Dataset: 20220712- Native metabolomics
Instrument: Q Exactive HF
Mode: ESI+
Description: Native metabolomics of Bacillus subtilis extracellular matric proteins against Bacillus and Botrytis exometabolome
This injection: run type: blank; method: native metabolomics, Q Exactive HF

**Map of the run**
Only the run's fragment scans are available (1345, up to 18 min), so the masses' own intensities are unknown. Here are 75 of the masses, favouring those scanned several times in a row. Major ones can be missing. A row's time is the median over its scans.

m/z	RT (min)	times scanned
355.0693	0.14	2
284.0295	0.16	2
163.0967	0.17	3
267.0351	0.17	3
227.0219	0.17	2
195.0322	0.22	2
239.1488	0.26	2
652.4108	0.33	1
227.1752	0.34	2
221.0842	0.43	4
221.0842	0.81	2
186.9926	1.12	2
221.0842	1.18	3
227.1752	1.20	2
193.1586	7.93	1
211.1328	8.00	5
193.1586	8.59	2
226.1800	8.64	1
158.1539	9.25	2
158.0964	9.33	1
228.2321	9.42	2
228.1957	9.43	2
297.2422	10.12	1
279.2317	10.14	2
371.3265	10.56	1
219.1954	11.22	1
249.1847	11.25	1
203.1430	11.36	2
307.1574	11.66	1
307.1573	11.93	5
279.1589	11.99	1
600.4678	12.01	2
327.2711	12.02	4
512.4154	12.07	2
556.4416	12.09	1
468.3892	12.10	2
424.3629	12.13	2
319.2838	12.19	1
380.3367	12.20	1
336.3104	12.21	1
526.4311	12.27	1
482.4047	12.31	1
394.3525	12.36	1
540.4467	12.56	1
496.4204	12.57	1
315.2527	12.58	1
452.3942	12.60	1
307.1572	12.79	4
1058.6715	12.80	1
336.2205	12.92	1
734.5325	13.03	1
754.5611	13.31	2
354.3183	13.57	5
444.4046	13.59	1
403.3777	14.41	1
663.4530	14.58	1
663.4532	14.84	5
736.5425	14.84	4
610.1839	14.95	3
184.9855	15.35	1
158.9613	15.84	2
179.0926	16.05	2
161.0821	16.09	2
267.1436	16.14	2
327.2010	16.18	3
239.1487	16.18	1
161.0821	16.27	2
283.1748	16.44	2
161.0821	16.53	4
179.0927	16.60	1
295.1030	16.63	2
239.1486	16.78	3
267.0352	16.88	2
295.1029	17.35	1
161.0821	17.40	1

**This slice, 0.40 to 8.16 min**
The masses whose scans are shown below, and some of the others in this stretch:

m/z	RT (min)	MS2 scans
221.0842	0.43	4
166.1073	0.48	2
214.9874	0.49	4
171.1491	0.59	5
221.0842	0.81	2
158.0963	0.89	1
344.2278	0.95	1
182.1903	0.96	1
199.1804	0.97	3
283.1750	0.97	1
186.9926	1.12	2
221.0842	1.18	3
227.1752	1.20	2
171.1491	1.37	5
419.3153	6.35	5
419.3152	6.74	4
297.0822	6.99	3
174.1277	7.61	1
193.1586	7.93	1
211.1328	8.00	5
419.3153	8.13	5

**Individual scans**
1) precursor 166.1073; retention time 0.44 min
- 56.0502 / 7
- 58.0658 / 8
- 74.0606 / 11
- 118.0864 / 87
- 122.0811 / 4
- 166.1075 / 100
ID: Ion formula C6H16NO4+; adduct and structure open.
Assigned peaks: 56.0502 C3H6N+; 58.0658 C3H8N+; 74.0606 C3H8NO+ loss of C3H8O3; 118.0864 C5H12NO2+ loss of CH4O2; 122.0811 C4H12NO3+ loss of C2H4O; 166.1075 precursor
Chance of each structure for C6H15NO4 [M+H]+: 2-hydroxy-N,N-bis(2-hydroxyethyl)ethanamine oxide, [O-][N+](CCO)(CCO)CCO (27%); something else (73%)

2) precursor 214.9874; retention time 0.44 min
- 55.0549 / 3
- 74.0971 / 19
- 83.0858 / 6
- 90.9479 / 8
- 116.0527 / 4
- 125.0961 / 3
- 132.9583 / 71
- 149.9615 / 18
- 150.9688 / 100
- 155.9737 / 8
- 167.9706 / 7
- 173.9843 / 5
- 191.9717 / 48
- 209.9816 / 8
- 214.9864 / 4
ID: Likely inorganic or metal-containing ion.

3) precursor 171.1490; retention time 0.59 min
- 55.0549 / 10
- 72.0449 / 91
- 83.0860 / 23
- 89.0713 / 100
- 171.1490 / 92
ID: Ion C9H19N2O+, likely [M+H]+ of C9H18N2O; structure open.
Assigned peaks: 55.0549 C4H7+; 72.0449 C3H6NO+ loss of C6H13N; 83.0860 C6H11+ loss of C3H8N2O; 89.0713 C3H9N2O+ loss of C6H10; 171.1490 precursor
Chance of each structure for C9H18N2O [M+H]+: 3-Cyclohexyl-1,1-dimethylurea, CN(C)C(=O)NC1CCCCC1 (28%); something else (72%)

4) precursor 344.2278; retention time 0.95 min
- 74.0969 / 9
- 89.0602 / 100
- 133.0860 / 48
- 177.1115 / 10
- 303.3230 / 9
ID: Likely heptaethylene glycol, OCCOCCOCCOCCOCCOCCOCCO (C14H30O8, [M+NH4]+). Likely class: Organooxygen compounds.
Assigned peaks: 89.0602 C4H9O2+ (piece *CCOCCO); 133.0860 C6H13O3+ (piece *CCOCCOCCO); 177.1115 C8H17O4+ (piece *CCOCCOCCOCCO)
Chance of each structure for C14H30O8 [M+NH4]+: heptaethylene glycol, OCCOCCOCCOCCOCCOCCOCCO (87%); something else (13%)

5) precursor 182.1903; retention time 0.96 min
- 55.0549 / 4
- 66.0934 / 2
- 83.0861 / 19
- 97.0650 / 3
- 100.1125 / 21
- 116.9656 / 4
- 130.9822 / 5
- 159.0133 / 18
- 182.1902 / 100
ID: Ion formula C12H24N+; adduct and structure open.
Assigned peaks: 55.0549 C4H7+; 83.0861 C6H11+ loss of C6H13N; 100.1125 C6H14N+ loss of C6H10; 182.1902 precursor

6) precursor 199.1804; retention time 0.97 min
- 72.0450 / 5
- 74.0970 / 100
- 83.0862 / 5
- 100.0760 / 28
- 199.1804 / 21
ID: Ion C11H23N2O+, likely [M+H]+ of C11H22N2O; structure open. Likely class: Organic carbonic acids and derivatives.
Assigned peaks: 72.0450 C3H6NO+; 74.0970 C4H12N+; 83.0862 C6H11+; 100.0760 C5H10NO+ loss of C6H13N; 199.1804 precursor
Chance of each structure for C11H22N2O [M+H]+: 3-cyclohexyl-1,1-diethylurea, CCN(CC)C(=O)NC1CCCCC1 (20%); something else (80%)

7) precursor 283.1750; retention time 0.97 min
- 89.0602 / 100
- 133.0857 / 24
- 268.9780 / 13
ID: [M+H]+ of C12H26O7; best candidate, uncertain: Hexaethylene glycol, OCCOCCOCCOCCOCCOCCO.
Assigned peaks: 89.0602 C4H9O2+; 133.0857 C6H13O3+
Chance of each structure for C12H26O7 [M+H]+: Hexaethylene glycol, OCCOCCOCCOCCOCCOCCO (58%); something else (42%)

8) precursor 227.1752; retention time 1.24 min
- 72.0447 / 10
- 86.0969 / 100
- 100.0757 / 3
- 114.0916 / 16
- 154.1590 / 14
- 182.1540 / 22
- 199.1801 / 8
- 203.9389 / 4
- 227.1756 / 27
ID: Ion formula C12H23N2O2+; adduct and structure open. Likely class: Carboxylic acids and derivatives.
Assigned peaks: 72.0447 C3H6NO+; 86.0969 C5H12N+; 114.0916 C6H12NO+; 154.1590 C10H20N+ loss of C2H3NO2; 182.1540 C11H20NO+ loss of CH3NO; 199.1801 C11H23N2O+ loss of CO; 227.1756 precursor

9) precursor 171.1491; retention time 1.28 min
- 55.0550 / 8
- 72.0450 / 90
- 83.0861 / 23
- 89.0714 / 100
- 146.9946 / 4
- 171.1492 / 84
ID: Ion C9H19N2O+, likely [M+H]+ of C9H18N2O; structure open.
Assigned peaks: 55.0550 C4H7+; 72.0450 C3H6NO+ loss of C6H13N; 83.0861 C6H11+ loss of C3H8N2O; 89.0714 C3H9N2O+ loss of C6H10; 171.1492 precursor
Chance of each structure for C9H18N2O [M+H]+: 3-Cyclohexyl-1,1-dimethylurea, CN(C)C(=O)NC1CCCCC1 (28%); something else (72%)

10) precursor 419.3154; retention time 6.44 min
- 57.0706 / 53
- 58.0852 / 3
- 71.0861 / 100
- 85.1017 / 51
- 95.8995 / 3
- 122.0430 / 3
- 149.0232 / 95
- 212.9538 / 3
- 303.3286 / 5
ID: Fragments with one fitting formula: 149.0232 C8H5O3+, 85.1017 C6H13+. Formula: undetermined. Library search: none.

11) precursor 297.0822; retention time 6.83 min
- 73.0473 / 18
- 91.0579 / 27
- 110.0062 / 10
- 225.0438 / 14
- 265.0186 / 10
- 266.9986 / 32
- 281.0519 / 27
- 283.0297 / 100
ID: Probably not a sample metabolite as such: iron adduct ion, FeC10H25O4S+.

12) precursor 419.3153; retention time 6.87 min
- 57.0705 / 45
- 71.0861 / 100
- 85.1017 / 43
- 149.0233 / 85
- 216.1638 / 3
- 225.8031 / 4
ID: Fragments with one fitting formula: 149.0233 C8H5O3+, 85.1017 C6H13+, 71.0861 C5H11+. Formula: undetermined. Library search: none.

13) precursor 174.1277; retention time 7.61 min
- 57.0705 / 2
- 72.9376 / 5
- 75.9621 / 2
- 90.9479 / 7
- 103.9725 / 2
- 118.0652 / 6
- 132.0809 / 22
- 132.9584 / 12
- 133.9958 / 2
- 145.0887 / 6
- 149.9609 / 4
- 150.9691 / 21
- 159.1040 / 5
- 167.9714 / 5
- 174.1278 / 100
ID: [M+H]+ of C12H15N; best candidate, uncertain: 2,2,4-Trimethyl-1,2-dihydroquinoline, CC1=CC(C)(C)Nc2ccccc21.

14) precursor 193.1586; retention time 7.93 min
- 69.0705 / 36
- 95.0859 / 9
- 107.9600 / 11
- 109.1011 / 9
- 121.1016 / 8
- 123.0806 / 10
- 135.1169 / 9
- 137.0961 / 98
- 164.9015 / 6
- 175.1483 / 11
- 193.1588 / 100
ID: [M+H]+ of C13H20O; best candidate, uncertain: Ionone, CC(=O)C=CC1C(C)=CCCC1(C)C.
Assigned peaks: 69.0705 C5H9+; 95.0859 C7H11+ loss of C6H10O; 109.1011 C8H13+ loss of C5H8O; 121.1016 C9H13+ loss of C4H8O; 123.0806 C8H11O+ loss of C5H10; 135.1169 C10H15+ loss of C3H6O; 137.0961 C9H13O+ loss of C4H8; 175.1483 C13H19+ loss of H2O; 193.1588 precursor
Chance of each structure for C13H20O [M+H]+: Ionone, CC(=O)C=CC1C(C)=CCCC1(C)C (54%); Cycloionone, CC1=CC=C2C(C)(C)CCCC2(C)O1 (6%); something else (40%)

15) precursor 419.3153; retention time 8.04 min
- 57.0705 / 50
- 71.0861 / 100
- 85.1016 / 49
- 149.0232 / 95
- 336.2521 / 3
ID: Fragments with one fitting formula: 149.0232 C8H5O3+, 85.1016 C6H13+, 71.0861 C5H11+. Formula: undetermined. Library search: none.

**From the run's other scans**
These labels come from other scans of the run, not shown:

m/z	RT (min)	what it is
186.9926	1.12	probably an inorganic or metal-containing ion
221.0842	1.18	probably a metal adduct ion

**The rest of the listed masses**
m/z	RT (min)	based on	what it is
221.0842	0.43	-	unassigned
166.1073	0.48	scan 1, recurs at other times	C6H16NO4+ (perhaps background, or a peak's tail)
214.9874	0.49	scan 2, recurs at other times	probably an inorganic or metal-containing ion (perhaps background, or a peak's tail)
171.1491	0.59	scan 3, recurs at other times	probably C9H18N2O [M+H]+ (perhaps background, or a peak's tail)
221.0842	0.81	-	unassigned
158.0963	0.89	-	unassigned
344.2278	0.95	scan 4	likely heptaethylene glycol, C14H30O8 [M+NH4]+, usually a lab contaminant
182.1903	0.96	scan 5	C12H24N+
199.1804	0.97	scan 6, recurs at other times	probably C11H22N2O [M+H]+ (perhaps background, or a peak's tail)
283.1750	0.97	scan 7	tentatively Hexaethylene glycol, C12H26O7 [M+H]+, usually a lab contaminant
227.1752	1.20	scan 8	C12H23N2O2+
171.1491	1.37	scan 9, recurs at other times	probably C9H18N2O [M+H]+ (perhaps background, or a peak's tail)
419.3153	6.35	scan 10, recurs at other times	unassigned (perhaps background, or a peak's tail)
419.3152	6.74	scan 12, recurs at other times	unassigned (perhaps background, or a peak's tail)
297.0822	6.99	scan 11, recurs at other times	probably an iron adduct ion (perhaps background, or a peak's tail)
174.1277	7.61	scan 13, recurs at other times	tentatively 2,2,4-Trimethyl-1,2-dihydroquinoline, C12H15N [M+H]+, usually a lab contaminant (perhaps background, or a peak's tail)
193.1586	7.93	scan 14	tentatively Ionone, C13H20O [M+H]+
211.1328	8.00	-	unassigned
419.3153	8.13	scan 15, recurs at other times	unassigned (perhaps background, or a peak's tail)